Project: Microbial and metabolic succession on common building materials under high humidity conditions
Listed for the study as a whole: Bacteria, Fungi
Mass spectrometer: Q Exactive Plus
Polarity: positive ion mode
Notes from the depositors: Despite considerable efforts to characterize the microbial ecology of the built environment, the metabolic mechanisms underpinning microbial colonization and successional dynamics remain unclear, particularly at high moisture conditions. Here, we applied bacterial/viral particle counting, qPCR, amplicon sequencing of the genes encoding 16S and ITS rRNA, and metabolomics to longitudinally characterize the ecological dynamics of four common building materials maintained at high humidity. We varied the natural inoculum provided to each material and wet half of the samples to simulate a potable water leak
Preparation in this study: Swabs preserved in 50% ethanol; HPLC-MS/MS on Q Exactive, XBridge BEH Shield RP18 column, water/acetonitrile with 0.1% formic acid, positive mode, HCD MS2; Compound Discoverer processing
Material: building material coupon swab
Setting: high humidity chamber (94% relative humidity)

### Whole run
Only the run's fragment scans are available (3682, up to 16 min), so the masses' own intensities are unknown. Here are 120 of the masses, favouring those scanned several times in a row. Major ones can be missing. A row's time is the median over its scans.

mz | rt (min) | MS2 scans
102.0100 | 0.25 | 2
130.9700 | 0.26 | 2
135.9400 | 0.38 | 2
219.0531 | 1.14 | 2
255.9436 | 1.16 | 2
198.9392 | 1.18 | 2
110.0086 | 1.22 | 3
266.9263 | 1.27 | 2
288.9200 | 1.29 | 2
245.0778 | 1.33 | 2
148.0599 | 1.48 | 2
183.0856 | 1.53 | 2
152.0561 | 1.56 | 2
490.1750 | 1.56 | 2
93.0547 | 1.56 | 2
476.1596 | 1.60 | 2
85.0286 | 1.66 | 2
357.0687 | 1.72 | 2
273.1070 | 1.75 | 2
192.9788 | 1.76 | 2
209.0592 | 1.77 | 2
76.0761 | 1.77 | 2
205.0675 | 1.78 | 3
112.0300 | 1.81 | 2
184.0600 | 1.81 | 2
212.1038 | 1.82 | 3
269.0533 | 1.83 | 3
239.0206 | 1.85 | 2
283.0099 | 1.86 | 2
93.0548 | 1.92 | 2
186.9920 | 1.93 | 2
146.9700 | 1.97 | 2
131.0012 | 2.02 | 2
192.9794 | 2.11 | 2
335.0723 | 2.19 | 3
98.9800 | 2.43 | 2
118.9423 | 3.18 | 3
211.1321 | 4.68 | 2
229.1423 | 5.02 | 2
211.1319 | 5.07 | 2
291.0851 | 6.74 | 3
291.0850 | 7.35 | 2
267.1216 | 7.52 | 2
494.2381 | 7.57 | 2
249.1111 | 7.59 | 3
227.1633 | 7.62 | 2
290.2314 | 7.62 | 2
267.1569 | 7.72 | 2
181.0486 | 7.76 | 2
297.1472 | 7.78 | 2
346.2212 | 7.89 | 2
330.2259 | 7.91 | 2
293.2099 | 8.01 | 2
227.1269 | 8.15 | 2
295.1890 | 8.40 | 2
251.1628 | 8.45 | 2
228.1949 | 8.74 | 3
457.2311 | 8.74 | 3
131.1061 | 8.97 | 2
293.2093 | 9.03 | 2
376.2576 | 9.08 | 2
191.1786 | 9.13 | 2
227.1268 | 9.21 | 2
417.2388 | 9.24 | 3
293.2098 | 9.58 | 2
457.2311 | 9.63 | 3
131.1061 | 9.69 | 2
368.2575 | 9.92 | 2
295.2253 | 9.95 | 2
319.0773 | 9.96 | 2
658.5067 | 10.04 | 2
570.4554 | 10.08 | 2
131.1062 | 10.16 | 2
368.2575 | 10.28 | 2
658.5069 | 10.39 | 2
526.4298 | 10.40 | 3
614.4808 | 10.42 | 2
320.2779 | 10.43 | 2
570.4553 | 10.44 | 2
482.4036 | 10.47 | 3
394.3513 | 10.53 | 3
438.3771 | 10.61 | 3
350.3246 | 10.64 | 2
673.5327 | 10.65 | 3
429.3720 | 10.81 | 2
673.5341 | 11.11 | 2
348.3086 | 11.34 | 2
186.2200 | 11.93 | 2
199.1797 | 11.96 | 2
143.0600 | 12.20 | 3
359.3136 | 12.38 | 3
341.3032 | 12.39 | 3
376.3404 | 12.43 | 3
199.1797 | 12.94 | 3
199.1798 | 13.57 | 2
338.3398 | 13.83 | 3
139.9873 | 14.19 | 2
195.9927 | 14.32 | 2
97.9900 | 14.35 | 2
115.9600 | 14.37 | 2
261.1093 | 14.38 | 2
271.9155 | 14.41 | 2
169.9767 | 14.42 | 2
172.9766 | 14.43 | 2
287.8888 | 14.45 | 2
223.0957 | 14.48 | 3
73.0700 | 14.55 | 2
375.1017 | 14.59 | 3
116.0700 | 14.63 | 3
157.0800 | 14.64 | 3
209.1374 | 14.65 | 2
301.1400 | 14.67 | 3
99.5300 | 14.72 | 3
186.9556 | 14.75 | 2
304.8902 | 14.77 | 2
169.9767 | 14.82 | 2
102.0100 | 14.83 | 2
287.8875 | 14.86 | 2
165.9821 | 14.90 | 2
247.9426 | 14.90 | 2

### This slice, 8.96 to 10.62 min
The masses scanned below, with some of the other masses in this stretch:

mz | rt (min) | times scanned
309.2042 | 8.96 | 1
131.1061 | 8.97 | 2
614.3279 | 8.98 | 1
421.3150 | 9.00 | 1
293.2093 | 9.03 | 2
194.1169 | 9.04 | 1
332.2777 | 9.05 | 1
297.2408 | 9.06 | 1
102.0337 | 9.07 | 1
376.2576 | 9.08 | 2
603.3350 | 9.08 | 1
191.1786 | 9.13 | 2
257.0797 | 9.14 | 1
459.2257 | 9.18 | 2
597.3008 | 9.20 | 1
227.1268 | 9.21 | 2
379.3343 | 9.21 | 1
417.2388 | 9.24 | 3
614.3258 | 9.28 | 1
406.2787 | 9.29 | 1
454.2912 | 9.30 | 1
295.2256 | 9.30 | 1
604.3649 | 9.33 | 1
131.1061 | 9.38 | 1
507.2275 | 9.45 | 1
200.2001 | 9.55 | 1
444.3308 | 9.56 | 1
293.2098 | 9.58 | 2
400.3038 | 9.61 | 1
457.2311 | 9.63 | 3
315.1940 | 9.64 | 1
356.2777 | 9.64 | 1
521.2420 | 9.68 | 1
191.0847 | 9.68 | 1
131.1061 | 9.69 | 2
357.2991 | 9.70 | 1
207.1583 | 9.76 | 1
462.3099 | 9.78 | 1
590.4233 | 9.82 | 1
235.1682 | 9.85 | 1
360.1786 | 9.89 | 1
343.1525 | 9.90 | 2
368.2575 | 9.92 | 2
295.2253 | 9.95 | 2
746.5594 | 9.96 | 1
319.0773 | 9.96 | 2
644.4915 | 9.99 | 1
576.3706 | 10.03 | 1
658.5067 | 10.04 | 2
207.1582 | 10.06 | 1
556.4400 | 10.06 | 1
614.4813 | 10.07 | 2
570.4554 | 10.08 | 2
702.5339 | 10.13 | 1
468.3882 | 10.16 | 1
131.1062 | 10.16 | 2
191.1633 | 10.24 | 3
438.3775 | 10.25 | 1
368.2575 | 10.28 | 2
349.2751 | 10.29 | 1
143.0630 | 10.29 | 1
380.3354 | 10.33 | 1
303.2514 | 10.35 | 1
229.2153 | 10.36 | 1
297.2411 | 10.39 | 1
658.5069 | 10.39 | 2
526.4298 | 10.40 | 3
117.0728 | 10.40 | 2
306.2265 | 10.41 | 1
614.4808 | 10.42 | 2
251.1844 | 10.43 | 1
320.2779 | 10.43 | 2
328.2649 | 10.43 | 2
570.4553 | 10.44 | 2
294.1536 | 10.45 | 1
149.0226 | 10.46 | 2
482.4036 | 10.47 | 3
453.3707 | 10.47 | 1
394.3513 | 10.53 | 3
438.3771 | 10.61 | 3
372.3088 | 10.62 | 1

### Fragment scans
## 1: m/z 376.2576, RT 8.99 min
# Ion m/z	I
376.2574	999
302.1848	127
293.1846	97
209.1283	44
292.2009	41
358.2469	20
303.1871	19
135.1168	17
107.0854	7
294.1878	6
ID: The ion is C21H34N3O3+. (p = 0.93).
Peaks:
  m/z 376.2574 C21H34N3O3+ precursor
  m/z 358.2469 C21H32N3O2+
  m/z 302.1848 C17H24N3O2+
  m/z 293.1846 C16H25N2O3+
  m/z 292.2009 C16H26N3O2+
  m/z 209.1283 C11H17N2O2+
  m/z 135.1168 C10H15+
  m/z 107.0854 C8H11+

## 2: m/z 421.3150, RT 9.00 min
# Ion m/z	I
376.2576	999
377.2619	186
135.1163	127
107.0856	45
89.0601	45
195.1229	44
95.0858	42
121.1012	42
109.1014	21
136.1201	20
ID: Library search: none. Tentative formulas, best first: C23H41N4O3+, score 0.14. Losses from the precursor: C2H7N to 376.2576. Fragments with one fitting formula: 135.1163 C10H15+.

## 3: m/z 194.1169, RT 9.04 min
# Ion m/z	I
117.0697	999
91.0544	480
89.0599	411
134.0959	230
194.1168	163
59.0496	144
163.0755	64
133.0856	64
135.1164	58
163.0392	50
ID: Likely formula C11H15NO2 ([M+H]+, ion C11H16NO2+). (p = 0.91).
Chance of each structure for C11H15NO2 [M+H]+:
  (2-amino-3-phenylpropyl) acetate, CC(=O)OCC(N)Cc1ccccc1 (in silico): 14%
  not listed: 86%
Peaks:
  m/z 194.1168 C11H16NO2+ precursor
  m/z 163.0755 C10H11O2+
  m/z 135.1164 C10H15+
  m/z 134.0959 C9H12N+
  m/z 117.0697 C9H9+
  m/z 91.0544 C7H7+
  m/z 59.0496 C3H7O+

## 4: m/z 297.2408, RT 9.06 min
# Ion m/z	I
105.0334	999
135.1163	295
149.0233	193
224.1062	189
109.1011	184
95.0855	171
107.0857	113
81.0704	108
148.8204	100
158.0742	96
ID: Likely formula C18H32O3 ([M+H]+, ion C18H33O3+). (p = 0.75).
Peaks:
  m/z 135.1163 C10H15+
  m/z 109.1011 C8H13+
  m/z 107.0857 C8H11+
  m/z 105.0334 C7H5O+
  m/z 95.0855 C7H11+
  m/z 81.0704 C6H9+

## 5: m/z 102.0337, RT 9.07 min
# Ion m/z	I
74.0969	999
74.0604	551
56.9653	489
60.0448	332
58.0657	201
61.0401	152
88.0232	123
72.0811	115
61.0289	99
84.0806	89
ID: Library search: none. Formula: undetermined.

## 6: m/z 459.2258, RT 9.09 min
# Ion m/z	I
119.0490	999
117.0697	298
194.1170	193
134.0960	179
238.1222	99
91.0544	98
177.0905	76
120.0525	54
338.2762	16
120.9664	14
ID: The ion is C28H31N2O4+. (p = 1.00).
Peaks:
  m/z 238.1222 C16H16NO+
  m/z 194.1170 C11H16NO2+
  m/z 177.0905 C11H13O2+
  m/z 134.0960 C9H12N+
  m/z 119.0490 C8H7O+
  m/z 117.0697 C9H9+
  m/z 91.0544 C7H7+

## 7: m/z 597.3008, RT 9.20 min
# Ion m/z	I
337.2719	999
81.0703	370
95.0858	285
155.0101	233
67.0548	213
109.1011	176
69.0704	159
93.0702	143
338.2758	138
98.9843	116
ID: Likely the lipid LPI 18:2 (C27H49O12P, [M+H]+). (p = 0.83).
Peaks:
  m/z 337.2719 C21H37O3+
  m/z 155.0101 C3H8O5P+
  m/z 109.1011 C8H13+
  m/z 98.9843 H4O4P+
  m/z 95.0858 C7H11+
  m/z 93.0702 C7H9+
  m/z 81.0703 C6H9+
  m/z 69.0704 C5H9+
  m/z 67.0548 C5H7+

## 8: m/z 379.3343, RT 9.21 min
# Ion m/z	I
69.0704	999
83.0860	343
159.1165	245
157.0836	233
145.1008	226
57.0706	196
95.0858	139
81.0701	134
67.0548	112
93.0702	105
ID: The ion is C28H43+. (p = 0.99). Likely class: Steroids and steroid derivatives.
Peaks:
  m/z 159.1165 C12H15+
  m/z 145.1008 C11H13+
  m/z 95.0858 C7H11+
  m/z 93.0702 C7H9+
  m/z 83.0860 C6H11+
  m/z 81.0701 C6H9+
  m/z 69.0704 C5H9+
  m/z 67.0548 C5H7+
  m/z 57.0706 C4H9+

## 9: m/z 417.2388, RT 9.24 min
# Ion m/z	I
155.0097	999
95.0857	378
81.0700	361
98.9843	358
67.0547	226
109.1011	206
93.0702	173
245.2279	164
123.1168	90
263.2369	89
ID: Best ion formula, uncertain: C21H38O6P+. (p = 0.64).
Chance of each structure for C21H37O6P [M+H]+:
  CPA(18:2(9Z,12Z)/0:0), CCCCCC=CCC=CCCCCCCCC(=O)OCC1COP(=O)(O)O1: 43%
  not listed: 57%
Peaks:
  m/z 263.2369 C18H31O+
  m/z 155.0097 C3H8O5P+
  m/z 123.1168 C9H15+
  m/z 109.1011 C8H13+
  m/z 98.9843 H4O4P+
  m/z 95.0857 C7H11+
  m/z 93.0702 C7H9+
  m/z 81.0700 C6H9+
  m/z 67.0547 C5H7+

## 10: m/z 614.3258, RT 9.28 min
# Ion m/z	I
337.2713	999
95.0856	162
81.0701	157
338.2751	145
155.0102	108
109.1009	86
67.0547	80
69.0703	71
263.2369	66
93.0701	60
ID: Likely the lipid LPI 18:2 (C27H49O12P, [M+NH4]+). (p = 0.85).
Peaks:
  m/z 337.2713 C21H37O3+
  m/z 263.2369 C18H31O+
  m/z 155.0102 C3H8O5P+
  m/z 109.1009 C8H13+
  m/z 95.0856 C7H11+
  m/z 93.0701 C7H9+
  m/z 81.0701 C6H9+
  m/z 69.0703 C5H9+
  m/z 67.0547 C5H7+

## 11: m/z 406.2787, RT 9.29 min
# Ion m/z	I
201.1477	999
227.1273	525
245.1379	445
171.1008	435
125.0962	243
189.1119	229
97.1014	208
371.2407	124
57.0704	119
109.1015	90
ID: Best ion formula, uncertain: C20H40NO7+.
Peaks:
  m/z 371.2407 C20H35O6+
  m/z 245.1379 C12H21O5+
  m/z 201.1477 C11H21O3+
  m/z 189.1119 C9H17O4+
  m/z 171.1008 C9H15O3+
  m/z 125.0962 C8H13O+
  m/z 109.1015 C8H13+
  m/z 97.1014 C7H13+
  m/z 57.0704 C4H9+

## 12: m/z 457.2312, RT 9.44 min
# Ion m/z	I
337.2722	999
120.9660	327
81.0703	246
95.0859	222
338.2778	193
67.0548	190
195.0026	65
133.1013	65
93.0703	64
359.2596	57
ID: Likely the lipid LPA 18:2 (C21H39O7P, [M+Na]+). (p = 0.89).
Peaks:
  m/z 337.2722 C19H38NaO3+
  m/z 195.0026 C3H9NaO6P+
  m/z 133.1013 C10H13+
  m/z 95.0859 C7H11+
  m/z 93.0703 C7H9+
  m/z 81.0703 C6H9+
  m/z 67.0548 C5H7+

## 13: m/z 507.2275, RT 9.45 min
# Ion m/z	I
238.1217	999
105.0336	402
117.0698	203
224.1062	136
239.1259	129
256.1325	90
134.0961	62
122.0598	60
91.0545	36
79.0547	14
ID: [M+H]+ of Asperphenamate (C32H30N2O4); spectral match. O=C(NC(COC(=O)C(Cc1ccccc1)NC(=O)c1ccccc1)Cc1ccccc1)c1ccccc1.
Peaks:
  m/z 256.1325 C16H18NO2+
  m/z 238.1217 C16H16NO+ from *CC(Cc1ccccc1)NC(=O)c1ccccc1
  m/z 224.1062 C15H14NO+ from *C(Cc1ccccc1)NC(=O)c1ccccc1
  m/z 134.0961 C9H12N+
  m/z 122.0598 C7H8NO+ from *NC(=O)c1ccccc1
  m/z 117.0698 C9H9+
  m/z 105.0336 C7H5O+ benzoyl

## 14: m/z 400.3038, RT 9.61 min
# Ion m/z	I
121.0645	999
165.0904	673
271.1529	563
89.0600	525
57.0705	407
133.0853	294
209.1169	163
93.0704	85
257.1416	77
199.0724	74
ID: [M+NH4]+ of C22H38O5, probably Triton X-45(n=4), CC(C)(C)CC(C)(C)c1ccc(OCCOCCOCCOCCO)cc1. (p = 0.78).
Chance of each structure for C22H38O5 [M+NH4]+:
  Triton X-45(n=4), CC(C)(C)CC(C)(C)c1ccc(OCCOCCOCCOCCO)cc1: 78%
  not listed: 22%
Peaks:
  m/z 271.1529 C14H23O5+ from *c1ccc(OCCOCCOCCOCCO)cc1
  m/z 209.1169 C12H17O3+
  m/z 165.0904 C10H13O2+
  m/z 121.0645 C8H9O+
  m/z 93.0704 C7H9+
  m/z 57.0705 C4H9+ from *C(C)(C)C

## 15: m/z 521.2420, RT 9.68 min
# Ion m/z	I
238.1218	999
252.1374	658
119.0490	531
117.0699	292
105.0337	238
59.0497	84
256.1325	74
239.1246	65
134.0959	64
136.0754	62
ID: Likely formula C33H32N2O4 ([M+H]+, ion C33H33N2O4+). (p = 0.97).
Chance of each structure for C33H32N2O4 [M+H]+:
  O=C(Cc1ccccc1)NC(Cc1ccccc1)C(=O)OCC(Cc1ccccc1)NC(=O)c1ccccc1: 13%
  Cc1ccc(C(=O)NC(Cc2ccccc2)C(=O)OCC(Cc2ccccc2)NC(=O)c2ccccc2)cc1 (in silico): 4%
  not listed: 83%
Peaks:
  m/z 256.1325 C16H18NO2+
  m/z 252.1374 C17H18NO+
  m/z 238.1218 C16H16NO+
  m/z 136.0754 C8H10NO+
  m/z 134.0959 C9H12N+
  m/z 119.0490 C8H7O+
  m/z 117.0699 C9H9+
  m/z 105.0337 C7H5O+
  m/z 59.0497 C3H7O+

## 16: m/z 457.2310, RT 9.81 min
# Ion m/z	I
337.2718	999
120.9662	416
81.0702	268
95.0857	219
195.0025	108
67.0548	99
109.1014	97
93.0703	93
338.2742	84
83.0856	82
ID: Likely the lipid LPA 18:2 (C21H39O7P, [M+Na]+). (p = 0.90).
Peaks:
  m/z 337.2718 C19H38NaO3+
  m/z 195.0025 C3H9NaO6P+
  m/z 109.1014 C8H13+
  m/z 95.0857 C7H11+
  m/z 93.0703 C7H9+
  m/z 83.0856 C6H11+
  m/z 81.0702 C6H9+
  m/z 67.0548 C5H7+

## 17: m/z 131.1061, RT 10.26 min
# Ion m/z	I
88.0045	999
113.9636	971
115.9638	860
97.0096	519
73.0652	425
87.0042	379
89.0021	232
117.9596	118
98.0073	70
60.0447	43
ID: Likely formula C7H14O2 ([M+H]+, ion C7H15O2+). Much of the strong signal is not assigned to this ion.

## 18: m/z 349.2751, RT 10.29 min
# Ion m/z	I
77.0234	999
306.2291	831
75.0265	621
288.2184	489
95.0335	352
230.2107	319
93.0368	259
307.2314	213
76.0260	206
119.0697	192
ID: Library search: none. Formula: undetermined. Fragments with one fitting formula: 119.0697 C5H11O3+, 77.0234 C2H5O3+.

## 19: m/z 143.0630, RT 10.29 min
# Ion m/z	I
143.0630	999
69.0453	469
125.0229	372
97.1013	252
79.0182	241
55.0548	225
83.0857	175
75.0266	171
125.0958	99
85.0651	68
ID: Best ion formula, uncertain: C6H11N2S+. The call may need more than this one scan.

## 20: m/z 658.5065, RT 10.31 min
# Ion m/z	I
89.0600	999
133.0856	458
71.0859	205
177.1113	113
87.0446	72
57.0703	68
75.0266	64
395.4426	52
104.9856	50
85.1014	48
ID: Tentatively C13-Alcohol-10-ethoxylate, CCCCCCCCCCCCCOCCOCCOCCOCCOCCOCCOCCOCCOCCOCCO or a related isomer (C33H68O11, [M+NH4]+). (p = 0.52).
Chance of each structure for C33H68O11 [M+NH4]+:
  C13-Alcohol-10-ethoxylate, CCCCCCCCCCCCCOCCOCCOCCOCCOCCOCCOCCOCCOCCOCCO: 38%
  CC(C)CCCCCCCCCCOCCOCCOCCOCCOCCOCCOCCOCCOCCOCCO: 4%
  not listed: 58%
Peaks:
  m/z 177.1113 C8H17O4+
  m/z 133.0856 C6H13O3+
  m/z 89.0600 C4H9O2+
  m/z 87.0446 C4H7O2+
  m/z 85.1014 C6H13+
  m/z 71.0859 C5H11+
  m/z 57.0703 C4H9+

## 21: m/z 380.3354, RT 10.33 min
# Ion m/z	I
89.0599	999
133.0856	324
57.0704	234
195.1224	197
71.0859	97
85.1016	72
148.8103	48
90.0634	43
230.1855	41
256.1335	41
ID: [M+NH4]+ of C20H42O5; probably 3,6,9,12-Tetraoxatetracosan-1-ol, CCCCCCCCCCCCOCCOCCOCCOCCO or a near isomer. (p = 0.80).
Peaks:
  m/z 195.1224 C8H19O5+
  m/z 85.1016 C6H13+
  m/z 71.0859 C5H11+
  m/z 57.0704 C4H9+

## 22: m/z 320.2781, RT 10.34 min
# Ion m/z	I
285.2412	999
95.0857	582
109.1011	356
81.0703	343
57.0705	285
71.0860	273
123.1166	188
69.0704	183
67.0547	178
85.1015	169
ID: Likely formula C17H34O4 ([M+NH4]+, ion C17H38NO4+). (p = 0.99).
Peaks:
  m/z 285.2412 C17H33O3+
  m/z 123.1166 C9H15+
  m/z 109.1011 C8H13+
  m/z 95.0857 C7H11+
  m/z 85.1015 C6H13+
  m/z 81.0703 C6H9+
  m/z 71.0860 C5H11+
  m/z 69.0704 C5H9+
  m/z 67.0547 C5H7+
  m/z 57.0705 C4H9+

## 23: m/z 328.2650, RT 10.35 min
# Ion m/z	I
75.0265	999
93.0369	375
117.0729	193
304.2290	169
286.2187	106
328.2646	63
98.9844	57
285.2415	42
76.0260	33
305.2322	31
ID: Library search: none. Tentative formulas, best first: C19H38NOS+, score 0.15. Losses from the precursor: C3H6 to 286.2187.

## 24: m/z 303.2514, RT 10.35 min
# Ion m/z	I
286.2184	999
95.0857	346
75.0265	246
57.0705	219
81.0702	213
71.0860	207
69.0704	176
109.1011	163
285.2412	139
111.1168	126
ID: Elutes with scan 22, and together they fit one molecule, C17H34O4, as [M+NH4]+ there and [M+H]+ here. So this ion is probably C17H35O4+.
Peaks:
  m/z 285.2412 C17H33O3+
  m/z 111.1168 C8H15+
  m/z 109.1011 C8H13+
  m/z 95.0857 C7H11+
  m/z 81.0702 C6H9+
  m/z 71.0860 C5H11+
  m/z 69.0704 C5H9+
  m/z 57.0705 C4H9+

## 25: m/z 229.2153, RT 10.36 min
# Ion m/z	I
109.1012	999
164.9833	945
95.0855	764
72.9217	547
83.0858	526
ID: Likely formula C14H28O2 ([M+H]+, ion C14H29O2+). (p = 0.85).
Chance of each structure for C14H28O2 [M+H]+:
  8,8-diethoxy-2,6-dimethyloct-2-ene, CCOC(CC(C)CCC=C(C)C)OCC: 14%
  2-(2,2-diethoxyethyl)-4-ethyl-1,1-dimethylcyclobutane, CCOC(CC1CC(CC)C1(C)C)OCC: 9%
  10-(3-ethyloxiran-2-yl)decan-1-ol, CCC1OC1CCCCCCCCCCO: 5%
  not listed: 72%
Peaks:
  m/z 109.1012 C8H13+
  m/z 95.0855 C7H11+
  m/z 83.0858 C6H11+

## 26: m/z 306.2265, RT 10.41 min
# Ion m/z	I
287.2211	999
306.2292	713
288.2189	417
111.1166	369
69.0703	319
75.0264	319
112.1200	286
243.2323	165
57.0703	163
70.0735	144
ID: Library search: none. Formula: undetermined. Fragments with one fitting formula: 111.1166 C8H15+, 69.0703 C5H9+, 57.0703 C4H9+.

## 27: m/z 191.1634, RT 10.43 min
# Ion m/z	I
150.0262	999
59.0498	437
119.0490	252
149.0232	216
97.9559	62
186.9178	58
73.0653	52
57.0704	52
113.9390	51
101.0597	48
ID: Best ion formula, uncertain: C10H23O3+. Much of the strong signal is not assigned to this ion.

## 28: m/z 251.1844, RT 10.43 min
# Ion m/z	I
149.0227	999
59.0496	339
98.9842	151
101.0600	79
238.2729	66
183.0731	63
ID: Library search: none. Formula: undetermined. Fragments with one fitting formula: 59.0496 C3H7O+.

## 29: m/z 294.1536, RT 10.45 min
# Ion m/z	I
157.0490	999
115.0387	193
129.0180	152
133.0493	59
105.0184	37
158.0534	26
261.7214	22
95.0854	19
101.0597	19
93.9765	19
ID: [M+NH4]+ of C12H20O7, probably Triethyl citrate, CCOC(=O)CC(O)(CC(=O)OCC)C(=O)OCC. (p = 0.87). Likely class: Carboxylic acids and derivatives.
Chance of each structure for C12H20O7 [M+NH4]+:
  Triethyl citrate, CCOC(=O)CC(O)(CC(=O)OCC)C(=O)OCC: 87%
  not listed: 13%
Peaks:
  m/z 157.0490 C7H9O4+
  m/z 133.0493 C5H9O4+
  m/z 129.0180 C5H5O4+
  m/z 115.0387 C5H7O3+

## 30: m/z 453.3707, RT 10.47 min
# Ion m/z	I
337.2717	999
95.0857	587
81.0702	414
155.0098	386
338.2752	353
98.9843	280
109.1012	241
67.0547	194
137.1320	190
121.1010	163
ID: Best ion formula, uncertain: C31H49O2+. (p = 0.85).
Peaks:
  m/z 137.1320 C10H17+
  m/z 121.1010 C9H13+
  m/z 109.1012 C8H13+
  m/z 95.0857 C7H11+
  m/z 81.0702 C6H9+
  m/z 67.0547 C5H7+

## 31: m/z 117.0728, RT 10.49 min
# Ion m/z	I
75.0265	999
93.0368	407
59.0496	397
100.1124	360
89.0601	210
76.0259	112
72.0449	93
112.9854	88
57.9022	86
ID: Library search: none. Formula: undetermined. Losses from the precursor: C3H6 to 75.0265.

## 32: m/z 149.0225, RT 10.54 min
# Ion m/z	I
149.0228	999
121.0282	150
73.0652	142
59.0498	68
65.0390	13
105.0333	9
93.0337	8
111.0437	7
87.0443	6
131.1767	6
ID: The ion is C8H5O3+.

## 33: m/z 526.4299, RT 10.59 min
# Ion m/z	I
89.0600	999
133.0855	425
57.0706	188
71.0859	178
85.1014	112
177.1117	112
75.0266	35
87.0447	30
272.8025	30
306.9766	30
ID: Tentatively CCCCCCCCCCCCCOCCOCCOCCOCCOCCOCCOCCO or a related isomer (C27H56O8, [M+NH4]+). (p = 0.69).
Peaks:
  m/z 85.1014 C6H13+
  m/z 71.0859 C5H11+
  m/z 57.0706 C4H9+

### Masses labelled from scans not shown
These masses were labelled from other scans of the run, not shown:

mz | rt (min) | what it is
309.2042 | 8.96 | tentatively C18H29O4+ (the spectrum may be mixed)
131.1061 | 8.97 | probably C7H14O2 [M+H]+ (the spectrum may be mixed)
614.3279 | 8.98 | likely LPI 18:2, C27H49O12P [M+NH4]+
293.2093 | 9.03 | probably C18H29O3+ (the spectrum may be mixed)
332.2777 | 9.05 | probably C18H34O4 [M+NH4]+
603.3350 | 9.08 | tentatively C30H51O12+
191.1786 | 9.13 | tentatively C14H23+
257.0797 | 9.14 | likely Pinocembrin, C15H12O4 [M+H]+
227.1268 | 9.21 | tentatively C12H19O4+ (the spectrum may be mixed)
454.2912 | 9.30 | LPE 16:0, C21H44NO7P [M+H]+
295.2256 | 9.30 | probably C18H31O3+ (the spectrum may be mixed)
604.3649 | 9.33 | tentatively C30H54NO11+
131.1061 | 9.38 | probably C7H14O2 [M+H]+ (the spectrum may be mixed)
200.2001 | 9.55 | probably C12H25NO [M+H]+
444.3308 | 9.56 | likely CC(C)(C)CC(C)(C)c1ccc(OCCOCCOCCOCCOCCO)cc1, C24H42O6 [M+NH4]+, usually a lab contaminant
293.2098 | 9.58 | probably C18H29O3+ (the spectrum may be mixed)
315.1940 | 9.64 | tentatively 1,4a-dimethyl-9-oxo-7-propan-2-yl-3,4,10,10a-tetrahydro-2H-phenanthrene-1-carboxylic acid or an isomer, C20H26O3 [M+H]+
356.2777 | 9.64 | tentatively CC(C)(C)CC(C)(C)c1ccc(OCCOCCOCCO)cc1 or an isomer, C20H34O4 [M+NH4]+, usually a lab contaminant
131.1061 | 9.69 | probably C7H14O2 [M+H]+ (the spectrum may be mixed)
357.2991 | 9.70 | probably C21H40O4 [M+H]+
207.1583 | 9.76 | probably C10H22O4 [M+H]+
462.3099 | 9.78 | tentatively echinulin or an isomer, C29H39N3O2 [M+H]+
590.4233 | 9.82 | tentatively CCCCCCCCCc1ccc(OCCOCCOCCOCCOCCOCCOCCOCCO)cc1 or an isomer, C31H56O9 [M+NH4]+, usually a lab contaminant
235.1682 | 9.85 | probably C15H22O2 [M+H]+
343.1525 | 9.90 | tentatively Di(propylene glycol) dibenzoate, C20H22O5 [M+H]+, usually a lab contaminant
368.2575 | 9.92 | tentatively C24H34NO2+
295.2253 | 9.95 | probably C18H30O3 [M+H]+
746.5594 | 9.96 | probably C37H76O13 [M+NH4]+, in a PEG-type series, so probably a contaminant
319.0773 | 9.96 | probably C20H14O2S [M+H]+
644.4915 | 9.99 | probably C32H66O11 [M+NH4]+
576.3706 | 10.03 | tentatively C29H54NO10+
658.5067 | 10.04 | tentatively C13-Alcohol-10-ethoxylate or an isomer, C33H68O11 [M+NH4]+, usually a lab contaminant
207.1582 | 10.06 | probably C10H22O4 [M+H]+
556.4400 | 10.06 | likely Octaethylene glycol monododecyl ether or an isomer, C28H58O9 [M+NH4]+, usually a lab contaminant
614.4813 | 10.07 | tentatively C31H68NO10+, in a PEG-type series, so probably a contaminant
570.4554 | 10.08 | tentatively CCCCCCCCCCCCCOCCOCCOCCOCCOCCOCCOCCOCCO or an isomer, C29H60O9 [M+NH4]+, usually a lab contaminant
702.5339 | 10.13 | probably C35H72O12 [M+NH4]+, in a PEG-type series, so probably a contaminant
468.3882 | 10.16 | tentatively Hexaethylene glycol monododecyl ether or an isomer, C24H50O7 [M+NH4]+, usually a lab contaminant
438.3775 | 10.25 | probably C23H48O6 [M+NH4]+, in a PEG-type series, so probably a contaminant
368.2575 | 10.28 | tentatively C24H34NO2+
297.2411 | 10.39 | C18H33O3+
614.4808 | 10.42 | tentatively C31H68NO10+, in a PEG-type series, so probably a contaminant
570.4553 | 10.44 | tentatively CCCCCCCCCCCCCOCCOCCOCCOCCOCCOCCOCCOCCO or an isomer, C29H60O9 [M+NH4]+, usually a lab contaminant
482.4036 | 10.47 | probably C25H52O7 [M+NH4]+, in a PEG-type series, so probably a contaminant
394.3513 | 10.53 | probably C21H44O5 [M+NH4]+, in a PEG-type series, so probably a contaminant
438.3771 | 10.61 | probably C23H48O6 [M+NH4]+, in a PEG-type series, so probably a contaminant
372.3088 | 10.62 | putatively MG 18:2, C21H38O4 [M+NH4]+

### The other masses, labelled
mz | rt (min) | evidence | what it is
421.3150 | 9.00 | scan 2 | not assigned
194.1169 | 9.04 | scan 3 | probably C11H15NO2 [M+H]+
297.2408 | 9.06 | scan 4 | probably C18H32O3 [M+H]+
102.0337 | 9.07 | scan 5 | not assigned
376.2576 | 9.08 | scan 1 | C21H34N3O3+
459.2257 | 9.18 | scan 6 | C28H31N2O4+
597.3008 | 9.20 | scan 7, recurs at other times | likely LPI 18:2, C27H49O12P [M+H]+ (perhaps background, or a peak's tail)
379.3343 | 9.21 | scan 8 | C28H43+
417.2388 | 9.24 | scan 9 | tentatively C21H38O6P+
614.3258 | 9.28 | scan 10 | likely LPI 18:2, C27H49O12P [M+NH4]+
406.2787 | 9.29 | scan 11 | tentatively C20H40NO7+
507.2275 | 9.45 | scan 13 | putatively Asperphenamate, C32H30N2O4 [M+H]+
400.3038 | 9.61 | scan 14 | likely Triton X-45(n=4), C22H38O5 [M+NH4]+, usually a lab contaminant
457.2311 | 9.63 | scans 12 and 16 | likely LPA 18:2, C21H39O7P [M+Na]+
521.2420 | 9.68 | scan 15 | probably C33H32N2O4 [M+H]+
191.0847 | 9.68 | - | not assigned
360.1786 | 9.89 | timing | probably [M+NH4]+ of the molecule that gives 343.1525 (tentatively Di(propylene glycol) dibenzoate), usually a lab contaminant
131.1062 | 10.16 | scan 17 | probably C7H14O2 [M+H]+ (the spectrum may be mixed)
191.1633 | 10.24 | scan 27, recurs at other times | tentatively C10H23O3+ (the spectrum may be mixed) (perhaps background, or a peak's tail)
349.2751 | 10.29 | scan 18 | not assigned
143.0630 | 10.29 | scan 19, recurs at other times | tentatively C6H11N2S+ (perhaps background, or a peak's tail)
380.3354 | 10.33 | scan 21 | likely 3,6,9,12-Tetraoxatetracosan-1-ol or an isomer, C20H42O5 [M+NH4]+, usually a lab contaminant
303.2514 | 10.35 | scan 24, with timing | probably [M+H]+ of the molecule that gives 320.2779 (C17H34O4)
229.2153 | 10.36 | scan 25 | probably C14H28O2 [M+H]+
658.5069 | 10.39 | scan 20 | tentatively C13-Alcohol-10-ethoxylate or an isomer, C33H68O11 [M+NH4]+, usually a lab contaminant
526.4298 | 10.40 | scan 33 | tentatively CCCCCCCCCCCCCOCCOCCOCCOCCOCCOCCOCCO or an isomer, C27H56O8 [M+NH4]+, usually a lab contaminant
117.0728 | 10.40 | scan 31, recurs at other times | not assigned (perhaps background, or a peak's tail)
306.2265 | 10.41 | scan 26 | not assigned
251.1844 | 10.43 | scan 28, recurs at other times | not assigned (perhaps background, or a peak's tail)
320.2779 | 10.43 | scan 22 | probably C17H34O4 [M+NH4]+
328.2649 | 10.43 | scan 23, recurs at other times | not assigned (perhaps background, or a peak's tail)
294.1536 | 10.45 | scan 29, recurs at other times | likely Triethyl citrate, C12H20O7 [M+NH4]+, usually a lab contaminant (perhaps background, or a peak's tail)
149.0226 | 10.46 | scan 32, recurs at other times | probably C8H5O3+ (perhaps background, or a peak's tail)
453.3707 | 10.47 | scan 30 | tentatively C31H49O2+

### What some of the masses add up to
- At 9.90 min, 2 masses probably come from one molecule, tentatively Di(propylene glycol) dibenzoate (C20H22O5), usually a lab contaminant: 343.1525 [M+H]+ and 360.1786 [M+NH4]+.
- At 10.43 min, 2 masses probably come from one molecule, C17H34O4: 320.2779 [M+NH4]+ and 303.2514 [M+H]+.